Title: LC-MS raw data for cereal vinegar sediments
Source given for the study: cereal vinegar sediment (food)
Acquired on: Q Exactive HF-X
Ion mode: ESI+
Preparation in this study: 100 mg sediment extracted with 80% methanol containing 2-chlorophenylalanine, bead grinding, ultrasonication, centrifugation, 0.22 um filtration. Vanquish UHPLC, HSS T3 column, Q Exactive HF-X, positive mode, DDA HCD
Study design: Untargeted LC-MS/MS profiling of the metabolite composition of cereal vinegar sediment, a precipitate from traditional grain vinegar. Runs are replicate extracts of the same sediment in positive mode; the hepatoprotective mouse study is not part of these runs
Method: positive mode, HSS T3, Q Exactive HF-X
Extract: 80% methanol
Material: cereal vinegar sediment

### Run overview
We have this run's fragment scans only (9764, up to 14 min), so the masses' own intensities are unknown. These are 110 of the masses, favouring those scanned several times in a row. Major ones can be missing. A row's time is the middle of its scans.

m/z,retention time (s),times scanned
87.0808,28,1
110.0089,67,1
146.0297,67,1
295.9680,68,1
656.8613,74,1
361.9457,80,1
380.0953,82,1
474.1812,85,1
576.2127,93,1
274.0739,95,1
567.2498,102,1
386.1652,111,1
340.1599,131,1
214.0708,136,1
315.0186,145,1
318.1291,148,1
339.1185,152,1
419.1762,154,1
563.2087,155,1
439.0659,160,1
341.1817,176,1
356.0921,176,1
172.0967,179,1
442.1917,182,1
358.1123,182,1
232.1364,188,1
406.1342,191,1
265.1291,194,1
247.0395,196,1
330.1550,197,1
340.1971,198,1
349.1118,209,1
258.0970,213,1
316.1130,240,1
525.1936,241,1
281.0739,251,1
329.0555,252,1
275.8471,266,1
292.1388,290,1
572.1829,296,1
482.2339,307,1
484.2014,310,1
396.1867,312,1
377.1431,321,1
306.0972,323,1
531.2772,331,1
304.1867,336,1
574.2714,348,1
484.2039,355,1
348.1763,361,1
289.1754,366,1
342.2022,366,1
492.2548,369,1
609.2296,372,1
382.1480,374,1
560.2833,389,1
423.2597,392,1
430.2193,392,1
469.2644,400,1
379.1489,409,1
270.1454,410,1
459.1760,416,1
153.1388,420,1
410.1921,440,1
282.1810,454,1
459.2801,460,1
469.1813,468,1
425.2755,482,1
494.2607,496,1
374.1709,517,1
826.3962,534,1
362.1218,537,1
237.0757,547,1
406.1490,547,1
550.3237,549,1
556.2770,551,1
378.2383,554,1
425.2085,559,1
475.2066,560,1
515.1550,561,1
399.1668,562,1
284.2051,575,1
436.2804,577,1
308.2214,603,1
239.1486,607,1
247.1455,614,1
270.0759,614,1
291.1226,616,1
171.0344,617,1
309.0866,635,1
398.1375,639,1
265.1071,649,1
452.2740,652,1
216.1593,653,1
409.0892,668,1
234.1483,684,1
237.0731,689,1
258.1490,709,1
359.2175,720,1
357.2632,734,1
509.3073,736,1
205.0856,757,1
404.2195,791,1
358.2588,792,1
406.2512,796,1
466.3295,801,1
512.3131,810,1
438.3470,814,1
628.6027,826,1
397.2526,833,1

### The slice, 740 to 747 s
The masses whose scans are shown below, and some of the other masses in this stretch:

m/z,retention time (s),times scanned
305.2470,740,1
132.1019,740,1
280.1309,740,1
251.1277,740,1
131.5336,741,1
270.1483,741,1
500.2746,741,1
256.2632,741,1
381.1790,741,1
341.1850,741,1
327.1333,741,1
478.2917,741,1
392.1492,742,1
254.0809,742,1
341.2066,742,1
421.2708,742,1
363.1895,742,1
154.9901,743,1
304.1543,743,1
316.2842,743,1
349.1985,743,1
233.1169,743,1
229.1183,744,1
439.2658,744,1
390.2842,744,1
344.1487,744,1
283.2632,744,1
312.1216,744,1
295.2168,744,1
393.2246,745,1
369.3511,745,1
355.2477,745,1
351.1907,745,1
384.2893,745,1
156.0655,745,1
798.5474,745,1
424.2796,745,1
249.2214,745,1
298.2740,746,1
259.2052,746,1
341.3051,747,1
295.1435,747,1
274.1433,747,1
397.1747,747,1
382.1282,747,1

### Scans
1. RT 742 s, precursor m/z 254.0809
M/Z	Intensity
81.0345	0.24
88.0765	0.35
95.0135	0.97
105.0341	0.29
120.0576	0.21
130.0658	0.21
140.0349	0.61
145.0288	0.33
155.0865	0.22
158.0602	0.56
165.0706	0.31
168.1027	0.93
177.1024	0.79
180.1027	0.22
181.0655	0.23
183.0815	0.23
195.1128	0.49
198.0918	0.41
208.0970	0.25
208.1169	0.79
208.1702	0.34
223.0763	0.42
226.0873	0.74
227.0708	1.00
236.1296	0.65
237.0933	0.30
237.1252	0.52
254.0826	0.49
Neutral losses: HCN to 227.0708, CO to 226.0873. By mass alone: 155.0865 C12H11+, 140.0349 C6H6NO3+, 130.0658 C9H8N+, 95.0135 C5H3O2+, 88.0765 C4H10NO+.

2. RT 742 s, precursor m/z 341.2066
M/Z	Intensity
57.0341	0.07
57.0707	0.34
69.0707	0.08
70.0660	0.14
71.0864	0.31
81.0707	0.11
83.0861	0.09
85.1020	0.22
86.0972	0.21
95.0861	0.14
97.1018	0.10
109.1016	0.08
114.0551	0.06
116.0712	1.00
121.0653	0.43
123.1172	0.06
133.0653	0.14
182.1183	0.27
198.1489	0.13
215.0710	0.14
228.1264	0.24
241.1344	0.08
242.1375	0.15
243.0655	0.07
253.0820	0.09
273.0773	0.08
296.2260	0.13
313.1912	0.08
Tentative composition C17H29N2O5+. This ion alone may not settle the call.
Assigned peaks:
- 241.1344: C15H17N2O+
- 228.1264: C14H16N2O+•
- 198.1489: C11H20NO2+ (loss of C6H9NO3)
- 182.1183: C10H16NO2+ (loss of C7H13NO3)
- 133.0653: C9H9O+
- 123.1172: C9H15+
- 121.0653: C8H9O+
- 116.0712: C5H10NO2+
- 114.0551: C5H8NO2+
- 109.1016: C8H13+
- 97.1018: C7H13+
- 95.0861: C7H11+
- 86.0972: C5H12N+
- 85.1020: C6H13+
- 83.0861: C6H11+
- 81.0707: C6H9+
- 71.0864: C5H11+
- 70.0660: C4H8N+
- 69.0707: C5H9+
- 57.0707: C4H9+
- 57.0341: C3H5O+

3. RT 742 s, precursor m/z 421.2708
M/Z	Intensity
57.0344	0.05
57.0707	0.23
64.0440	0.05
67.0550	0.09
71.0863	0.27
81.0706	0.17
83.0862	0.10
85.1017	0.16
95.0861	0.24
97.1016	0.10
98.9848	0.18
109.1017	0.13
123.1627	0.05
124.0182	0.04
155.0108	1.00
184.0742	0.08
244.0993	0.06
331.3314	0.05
Tentative composition C21H42O6P+.
Assigned peaks:
- 155.0108: C3H8O5P+
- 109.1017: C8H13+
- 98.9848: H4O4P+
- 97.1016: C7H13+
- 95.0861: C7H11+
- 85.1017: C6H13+
- 83.0862: C6H11+
- 81.0706: C6H9+
- 71.0863: C5H11+
- 67.0550: C5H7+
- 57.0707: C4H9+
- 57.0344: C3H5O+
Structure candidates for C21H41O6P [M+H]+, most likely first:
- CPA(18:0/0:0), CCCCCCCCCCCCCCCCCC(=O)OCC1COP(=O)(O)O1, p=24%
- something else, p=76%

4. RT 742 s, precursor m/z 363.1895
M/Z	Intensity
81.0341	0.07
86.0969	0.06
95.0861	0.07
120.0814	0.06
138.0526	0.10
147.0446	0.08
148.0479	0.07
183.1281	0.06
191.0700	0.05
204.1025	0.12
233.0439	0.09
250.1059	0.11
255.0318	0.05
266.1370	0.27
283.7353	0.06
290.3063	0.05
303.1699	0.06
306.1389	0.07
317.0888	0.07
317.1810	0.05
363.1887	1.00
Tentative composition C17H28N2NaO5+. This scan alone may not settle the call.
Assigned peaks:
- 363.1887: C17H28N2NaO5+ precursor
- 303.1699: C15H24N2NaO3+ (loss of C2H4O2)
- 266.1370: C12H21NNaO4+ (loss of C5H7NO)
- 250.1059: C11H17NNaO4+ (loss of C6H11NO)
- 233.0439: C10H10NaO5+ (loss of C7H18N2)
- 204.1025: C12H14NO2+
- 147.0446: C9H7O2+
- 138.0526: C5H9NNaO2+
- 120.0814: C8H10N+
- 95.0861: C7H11+
- 86.0969: C5H12N+
- 81.0341: C5H5O+
Structure candidates for C17H28N2O5 [M+Na]+, most likely first:
- Perindoprilat, CCCC(NC(C)C(=O)N1C(C(=O)O)CC2CCCCC21)C(=O)O, p=9%
- CC(NC(CC1CCCCC1)C(=O)O)C(=O)N1CCCC1C(=O)O, p=3%
- something else, p=88%

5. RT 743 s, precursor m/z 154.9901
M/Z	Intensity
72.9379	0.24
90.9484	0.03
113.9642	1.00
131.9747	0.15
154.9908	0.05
Likely inorganic or metal-containing ion.

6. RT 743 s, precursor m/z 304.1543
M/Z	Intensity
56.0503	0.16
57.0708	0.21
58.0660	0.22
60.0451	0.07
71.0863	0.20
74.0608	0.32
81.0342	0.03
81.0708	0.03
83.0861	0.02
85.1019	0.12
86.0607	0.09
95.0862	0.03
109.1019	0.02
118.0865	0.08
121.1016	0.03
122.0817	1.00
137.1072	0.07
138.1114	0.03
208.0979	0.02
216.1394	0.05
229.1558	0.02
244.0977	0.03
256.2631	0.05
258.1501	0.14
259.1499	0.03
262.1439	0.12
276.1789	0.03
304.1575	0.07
Ion formula C17H22NO4+; adduct and structure open.
Assigned peaks:
- 304.1575: C17H22NO4+ precursor
- 258.1501: C16H20NO2+ (loss of CH2O2)
- 216.1394: C14H18NO+ (loss of C3H4O3)
- 122.0817: C4H12NO3+ (loss of C13H10O)
- 118.0865: C5H12NO2+ (loss of C12H10O2)
- 86.0607: C4H8NO+
- 85.1019: C6H13+
- 74.0608: C3H8NO+
- 71.0863: C5H11+
- 60.0451: C2H6NO+
- 58.0660: C3H8N+
- 57.0708: C4H9+
- 56.0503: C3H6N+

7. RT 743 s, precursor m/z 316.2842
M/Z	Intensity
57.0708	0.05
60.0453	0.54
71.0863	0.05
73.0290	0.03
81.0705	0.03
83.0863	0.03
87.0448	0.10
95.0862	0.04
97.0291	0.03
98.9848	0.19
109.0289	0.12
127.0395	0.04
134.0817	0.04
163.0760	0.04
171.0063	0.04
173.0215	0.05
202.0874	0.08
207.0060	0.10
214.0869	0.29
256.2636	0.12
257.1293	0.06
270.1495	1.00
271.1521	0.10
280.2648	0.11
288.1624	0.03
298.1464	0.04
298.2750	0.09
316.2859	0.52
Tentative composition C18H38NO3+. This ion alone may not settle the call. Some main peaks are unassigned, so the spectrum may be mixed.

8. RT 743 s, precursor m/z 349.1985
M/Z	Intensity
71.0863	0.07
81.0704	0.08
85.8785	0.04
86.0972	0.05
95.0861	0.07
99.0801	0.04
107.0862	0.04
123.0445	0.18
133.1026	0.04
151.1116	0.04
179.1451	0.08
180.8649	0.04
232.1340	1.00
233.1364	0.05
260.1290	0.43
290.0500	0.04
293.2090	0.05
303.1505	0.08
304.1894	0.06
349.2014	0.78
Tentative composition C18H30NaO5+. This spectrum alone may not be enough to confirm it. Some main peaks are unassigned, so the spectrum may be mixed.

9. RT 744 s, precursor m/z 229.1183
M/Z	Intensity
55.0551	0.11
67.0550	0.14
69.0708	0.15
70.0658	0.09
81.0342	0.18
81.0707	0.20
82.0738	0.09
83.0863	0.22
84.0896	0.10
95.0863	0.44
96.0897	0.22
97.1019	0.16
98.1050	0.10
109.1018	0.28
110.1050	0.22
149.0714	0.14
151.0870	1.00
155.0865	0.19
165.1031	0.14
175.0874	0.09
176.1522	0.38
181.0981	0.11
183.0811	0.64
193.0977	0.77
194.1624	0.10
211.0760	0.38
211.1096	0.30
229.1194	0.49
Tentative composition C10H17N2O4+.
Assigned peaks:
- 229.1194: C10H17N2O4+ precursor
- 211.1096: C10H15N2O3+ (loss of H2O)
- 193.0977: C10H13N2O2+ (loss of 2 H2O)
- 181.0981: C9H13N2O2+ (loss of CH4O2)
- 175.0874: C10H11N2O+ (loss of 3 H2O)
- 165.1031: C9H13N2O+ (loss of CH2O2 + H2O)
- 151.0870: C8H11N2O+ (loss of C2H6O3)
- 149.0714: C8H9N2O+
- 109.1018: C8H13+ (loss of C2H4N2O4)
- 97.1019: C7H13+ (loss of C3H4N2O4)
- 95.0863: C7H11+ (loss of C3H6N2O4)
- 83.0863: C6H11+ (loss of C4H6N2O4)
- 81.0707: C6H9+ (loss of C4H8N2O4)
- 81.0342: C5H5O+ (loss of C5H12N2O3)
- 70.0658: C4H8N+ (loss of C6H9NO4)
- 69.0708: C5H9+ (loss of C5H8N2O4)
- 67.0550: C5H7+ (loss of C5H10N2O4)
- 55.0551: C4H7+ (loss of C6H10N2O4)

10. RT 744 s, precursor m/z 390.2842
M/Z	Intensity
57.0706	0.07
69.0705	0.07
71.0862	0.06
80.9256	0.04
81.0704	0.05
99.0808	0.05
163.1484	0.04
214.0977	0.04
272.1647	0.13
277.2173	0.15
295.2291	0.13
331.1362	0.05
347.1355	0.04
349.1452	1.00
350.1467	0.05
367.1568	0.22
By mass alone: 71.0862 C5H11+, 69.0705 C5H9+, 57.0706 C4H9+.

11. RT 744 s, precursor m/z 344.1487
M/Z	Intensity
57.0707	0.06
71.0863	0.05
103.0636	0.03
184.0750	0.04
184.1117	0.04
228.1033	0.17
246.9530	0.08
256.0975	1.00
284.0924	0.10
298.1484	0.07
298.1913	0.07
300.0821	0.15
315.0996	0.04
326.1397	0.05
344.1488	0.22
Tentative composition C19H22NO5+. This ion alone may not settle the call.
Assigned peaks:
- 344.1488: C19H22NO5+ precursor
- 326.1397: C19H20NO4+ (loss of H2O)
- 284.0924: C16H14NO4+ (loss of C3H8O)
- 256.0975: C15H14NO3+ (loss of C4H8O2)
- 228.1033: C14H14NO2+ (loss of C5H8O3)
- 71.0863: C5H11+
- 57.0707: C4H9+

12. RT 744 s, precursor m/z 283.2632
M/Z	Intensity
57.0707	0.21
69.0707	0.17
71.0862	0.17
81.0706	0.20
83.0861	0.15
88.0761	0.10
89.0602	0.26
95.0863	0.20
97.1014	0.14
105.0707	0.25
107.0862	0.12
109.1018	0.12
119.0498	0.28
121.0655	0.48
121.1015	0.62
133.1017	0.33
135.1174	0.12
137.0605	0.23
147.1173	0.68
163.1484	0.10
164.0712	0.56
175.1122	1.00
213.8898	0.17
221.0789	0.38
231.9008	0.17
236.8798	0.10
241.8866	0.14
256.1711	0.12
Ion formula C18H35O2+; adduct and structure open.
Assigned peaks:
- 147.1173: C11H15+
- 135.1174: C10H15+
- 133.1017: C10H13+
- 121.1015: C9H13+
- 109.1018: C8H13+ (loss of C10H22O2)
- 107.0862: C8H11+
- 105.0707: C8H9+
- 97.1014: C7H13+ (loss of C11H22O2)
- 95.0863: C7H11+ (loss of C11H24O2)
- 83.0861: C6H11+
- 81.0706: C6H9+
- 71.0862: C5H11+
- 69.0707: C5H9+
- 57.0707: C4H9+

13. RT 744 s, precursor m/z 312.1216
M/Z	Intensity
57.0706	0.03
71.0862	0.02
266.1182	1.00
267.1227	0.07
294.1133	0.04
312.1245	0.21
Tentative composition C16H19NNaO4+. This ion alone may not settle the call.

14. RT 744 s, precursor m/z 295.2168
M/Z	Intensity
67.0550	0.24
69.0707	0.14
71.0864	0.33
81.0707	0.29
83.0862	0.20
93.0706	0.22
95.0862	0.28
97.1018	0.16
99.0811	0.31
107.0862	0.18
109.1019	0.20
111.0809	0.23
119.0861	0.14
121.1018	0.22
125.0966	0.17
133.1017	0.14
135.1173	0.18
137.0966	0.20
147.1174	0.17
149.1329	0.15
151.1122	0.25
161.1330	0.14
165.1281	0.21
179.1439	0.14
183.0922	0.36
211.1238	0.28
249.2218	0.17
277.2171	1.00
By mass alone: 161.1330 C12H17+, 149.1329 C11H17+, 147.1174 C11H15+, 135.1173 C10H15+, 133.1017 C10H13+, 121.1018 C9H13+, 119.0861 C9H11+, 109.1019 C8H13+, 107.0862 C8H11+, 97.1018 C7H13+, 95.0862 C7H11+, 93.0706 C7H9+, 83.0862 C6H11+, 81.0707 C6H9+, 71.0864 C5H11+, 69.0707 C5H9+, 67.0550 C5H7+.

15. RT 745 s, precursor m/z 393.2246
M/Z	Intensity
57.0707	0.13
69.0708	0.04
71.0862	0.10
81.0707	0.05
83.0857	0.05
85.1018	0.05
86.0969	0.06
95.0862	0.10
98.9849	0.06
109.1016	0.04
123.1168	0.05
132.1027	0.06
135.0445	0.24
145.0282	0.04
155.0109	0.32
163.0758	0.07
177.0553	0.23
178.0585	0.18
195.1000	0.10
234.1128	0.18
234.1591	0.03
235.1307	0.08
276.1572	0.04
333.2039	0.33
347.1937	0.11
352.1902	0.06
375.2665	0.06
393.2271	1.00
By mass alone: 132.1027 C6H14NO2+, 123.1168 C9H15+, 109.1016 C8H13+, 95.0862 C7H11+, 86.0969 C5H12N+, 85.1018 C6H13+, 83.0857 C6H11+, 81.0707 C6H9+, 71.0862 C5H11+, 57.0707 C4H9+.

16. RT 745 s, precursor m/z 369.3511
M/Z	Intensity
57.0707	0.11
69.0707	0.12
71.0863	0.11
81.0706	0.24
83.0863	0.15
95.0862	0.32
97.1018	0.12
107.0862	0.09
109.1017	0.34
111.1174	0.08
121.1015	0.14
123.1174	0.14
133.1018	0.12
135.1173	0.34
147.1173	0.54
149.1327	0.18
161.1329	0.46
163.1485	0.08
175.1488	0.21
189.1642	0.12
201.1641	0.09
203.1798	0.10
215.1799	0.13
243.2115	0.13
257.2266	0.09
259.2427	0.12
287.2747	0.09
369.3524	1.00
Ion formula C27H45+; adduct and structure open. Likely class: Steroids and steroid derivatives.
Assigned peaks:
- 369.3524: C27H45+ precursor
- 287.2747: C21H35+ (loss of C6H10)
- 259.2427: C19H31+ (loss of C8H14)
- 257.2266: C19H29+ (loss of C8H16)
- 243.2115: C18H27+ (loss of C9H18)
- 215.1799: C16H23+ (loss of C11H22)
- 203.1798: C15H23+ (loss of C12H22)
- 201.1641: C15H21+ (loss of C12H24)
- 189.1642: C14H21+ (loss of C13H24)
- 175.1488: C13H19+ (loss of C14H26)
- 163.1485: C12H19+
- 161.1329: C12H17+
- 149.1327: C11H17+
- 147.1173: C11H15+
- 135.1173: C10H15+
- 133.1018: C10H13+
- 123.1174: C9H15+
- 121.1015: C9H13+
- 111.1174: C8H15+
- 109.1017: C8H13+
- 107.0862: C8H11+
- 97.1018: C7H13+
- 95.0862: C7H11+
- 83.0863: C6H11+
- 81.0706: C6H9+
- 71.0863: C5H11+
- 69.0707: C5H9+
- 57.0707: C4H9+

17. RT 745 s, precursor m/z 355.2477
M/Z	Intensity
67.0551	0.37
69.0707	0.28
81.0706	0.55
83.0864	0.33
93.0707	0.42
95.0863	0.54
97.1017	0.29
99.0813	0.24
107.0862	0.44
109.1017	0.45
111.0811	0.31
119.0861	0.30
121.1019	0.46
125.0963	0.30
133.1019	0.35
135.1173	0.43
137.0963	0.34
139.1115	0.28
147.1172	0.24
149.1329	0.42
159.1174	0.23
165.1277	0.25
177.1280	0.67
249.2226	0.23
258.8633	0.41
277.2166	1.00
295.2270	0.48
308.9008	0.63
C20H35O5+; most likely C20H34O5 as [M+H]+. No structure assigned.
Assigned peaks:
- 277.2166: C18H29O2+ (loss of C2H6O3)
- 249.2226: C17H29O+ (loss of C3H6O4)
- 177.1280: C12H17O+ (loss of C8H18O4)
- 165.1277: C11H17O+ (loss of C9H18O4)
- 159.1174: C12H15+
- 149.1329: C11H17+
- 147.1172: C11H15+
- 139.1115: C9H15O+
- 137.0963: C9H13O+
- 135.1173: C10H15+
- 133.1019: C10H13+
- 125.0963: C8H13O+
- 121.1019: C9H13+
- 119.0861: C9H11+
- 111.0811: C7H11O+
- 109.1017: C8H13+
- 107.0862: C8H11+
- 99.0813: C6H11O+
- 97.1017: C7H13+
- 95.0863: C7H11+
- 93.0707: C7H9+
- 83.0864: C6H11+
- 81.0706: C6H9+
- 69.0707: C5H9+
- 67.0551: C5H7+

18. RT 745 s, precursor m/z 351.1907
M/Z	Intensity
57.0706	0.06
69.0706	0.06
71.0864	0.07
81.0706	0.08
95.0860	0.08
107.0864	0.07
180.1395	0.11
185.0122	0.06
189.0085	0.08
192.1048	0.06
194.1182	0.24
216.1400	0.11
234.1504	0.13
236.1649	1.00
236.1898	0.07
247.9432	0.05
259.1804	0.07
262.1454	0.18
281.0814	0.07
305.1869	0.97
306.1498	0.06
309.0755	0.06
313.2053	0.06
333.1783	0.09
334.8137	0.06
C18H27N2O5+; most likely C18H26N2O5 as [M+H]+. No structure assigned. Likely class: Carboxylic acids and derivatives.
Assigned peaks:
- 305.1869: C17H25N2O3+ (loss of CH2O2)
- 262.1454: C15H20NO3+ (loss of C3H7NO2)
- 236.1649: C14H22NO2+ (loss of C4H5NO3)
- 234.1504: C14H20NO2+ (loss of C4H7NO3)
- 216.1400: C14H18NO+ (loss of C4H9NO4)
- 194.1182: C11H16NO2+ (loss of C7H11NO3)
- 180.1395: C11H18NO+ (loss of C7H9NO4)
- 107.0864: C8H11+
- 95.0860: C7H11+
- 81.0706: C6H9+
- 71.0864: C5H11+
- 69.0706: C5H9+
- 57.0706: C4H9+
Structure candidates for C18H26N2O5 [M+H]+, most likely first:
- disofenin, CC(C)c1cccc(C(C)C)c1NC(=O)CN(CC(=O)O)CC(=O)O, p=38%
- something else, p=62%

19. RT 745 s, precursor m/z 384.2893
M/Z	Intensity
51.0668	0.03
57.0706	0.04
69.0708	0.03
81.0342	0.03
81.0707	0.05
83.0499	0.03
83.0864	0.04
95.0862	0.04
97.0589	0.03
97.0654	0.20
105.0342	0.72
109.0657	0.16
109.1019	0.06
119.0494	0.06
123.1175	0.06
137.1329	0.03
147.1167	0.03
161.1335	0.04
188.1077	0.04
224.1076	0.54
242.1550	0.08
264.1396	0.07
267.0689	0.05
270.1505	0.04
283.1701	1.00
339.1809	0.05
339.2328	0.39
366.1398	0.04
Formula candidates: C25H38NO2+ 0.82. Assuming C25H38NO2+: assigned product ions: 339.2328 C23H31O2+, 283.1701 C19H23O2+, 242.1550 C16H20NO+, 123.1175 C9H15+, 119.0494 C8H7O+, 109.1019 C8H13+, 109.0657 C7H9O+, 105.0342 C7H5O+, 97.0654 C6H9O+, 83.0864 C6H11+, 81.0707 C6H9+, 57.0706 C4H9+. Neutral losses: C2H7N to 339.2328.

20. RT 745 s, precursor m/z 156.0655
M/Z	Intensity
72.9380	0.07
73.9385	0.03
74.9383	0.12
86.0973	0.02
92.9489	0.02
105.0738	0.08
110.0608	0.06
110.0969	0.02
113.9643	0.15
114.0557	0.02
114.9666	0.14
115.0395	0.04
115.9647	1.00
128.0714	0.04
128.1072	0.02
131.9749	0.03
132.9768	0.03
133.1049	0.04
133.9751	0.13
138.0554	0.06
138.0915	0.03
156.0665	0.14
Tentative composition C7H10NO3+. This spectrum alone may not be enough to confirm it. Some main peaks are unassigned, so the spectrum may be mixed.

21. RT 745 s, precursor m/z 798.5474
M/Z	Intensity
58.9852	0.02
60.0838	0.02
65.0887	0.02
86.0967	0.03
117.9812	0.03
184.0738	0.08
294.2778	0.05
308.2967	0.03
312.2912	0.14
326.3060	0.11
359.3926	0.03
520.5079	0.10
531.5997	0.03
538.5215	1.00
C40H81NO12P+; most likely C40H80NO12P as [M+H]+. No structure assigned. Likely class: Sphingolipids.
Assigned peaks:
- 538.5215: C34H68NO3+
- 326.3060: C20H40NO2+
- 312.2912: C19H38NO2+
- 184.0738: C5H15NO4P+

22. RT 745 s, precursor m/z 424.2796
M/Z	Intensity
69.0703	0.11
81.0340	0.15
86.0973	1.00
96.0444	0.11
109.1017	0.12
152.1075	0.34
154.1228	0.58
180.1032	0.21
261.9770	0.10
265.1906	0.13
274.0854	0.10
Formula candidates: C22H38N3O5+ 0.52. The first would be C22H37N3O5 as [M+H]+. Assuming C22H38N3O5+: assigned ions: 180.1032 C10H14NO2+, 154.1228 C9H16NO+, 152.1075 C9H14NO+, 109.1017 C8H13+, 96.0444 C5H6NO+, 86.0973 C5H12N+, 81.0340 C5H5O+, 69.0703 C5H9+.

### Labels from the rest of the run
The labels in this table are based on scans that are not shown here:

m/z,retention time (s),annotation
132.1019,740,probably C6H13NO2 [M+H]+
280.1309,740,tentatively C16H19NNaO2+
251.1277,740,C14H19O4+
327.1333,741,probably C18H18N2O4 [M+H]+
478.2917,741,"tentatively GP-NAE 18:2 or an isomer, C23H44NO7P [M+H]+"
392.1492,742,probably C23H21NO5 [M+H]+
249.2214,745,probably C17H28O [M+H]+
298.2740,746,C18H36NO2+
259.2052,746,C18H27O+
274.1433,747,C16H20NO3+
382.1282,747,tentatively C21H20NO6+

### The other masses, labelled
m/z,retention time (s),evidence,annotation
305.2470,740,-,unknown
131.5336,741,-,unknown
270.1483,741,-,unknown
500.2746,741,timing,probably [M+Na]+ of the molecule that gives 478.2917 (tentatively GP-NAE 18:2 or an isomer)
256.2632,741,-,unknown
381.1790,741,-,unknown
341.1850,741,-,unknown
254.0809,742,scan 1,unknown
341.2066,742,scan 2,tentatively C17H29N2O5+
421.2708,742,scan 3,tentatively C21H42O6P+
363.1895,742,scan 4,tentatively C17H28N2NaO5+
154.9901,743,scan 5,probably an inorganic or metal-containing ion
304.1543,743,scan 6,C17H22NO4+
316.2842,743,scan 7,tentatively C18H38NO3+ (the spectrum may be mixed)
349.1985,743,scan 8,tentatively C18H30NaO5+ (the spectrum may be mixed)
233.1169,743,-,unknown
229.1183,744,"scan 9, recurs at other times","tentatively C10H17N2O4+ (perhaps background, or a peak's tail)"
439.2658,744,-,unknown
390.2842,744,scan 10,unknown
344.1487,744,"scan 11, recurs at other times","tentatively C19H22NO5+ (perhaps background, or a peak's tail)"
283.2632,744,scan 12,C18H35O2+
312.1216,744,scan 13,tentatively C16H19NNaO4+
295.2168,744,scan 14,unknown
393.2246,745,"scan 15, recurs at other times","unknown (perhaps background, or a peak's tail)"
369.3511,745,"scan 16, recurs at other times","C27H45+ (perhaps background, or a peak's tail)"
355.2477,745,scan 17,probably C20H34O5 [M+H]+
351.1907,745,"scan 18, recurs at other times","probably C18H26N2O5 [M+H]+ (perhaps background, or a peak's tail)"
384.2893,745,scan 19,unknown
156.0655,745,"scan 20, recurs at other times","tentatively C7H10NO3+ (the spectrum may be mixed) (perhaps background, or a peak's tail)"
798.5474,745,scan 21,probably C40H80NO12P [M+H]+
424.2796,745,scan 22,unknown
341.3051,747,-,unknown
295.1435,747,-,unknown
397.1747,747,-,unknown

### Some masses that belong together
- At 741 s, 2 masses probably come from one molecule, tentatively GP-NAE 18:2 or an isomer (C23H44NO7P): 478.2917 [M+H]+ and 500.2746 [M+Na]+.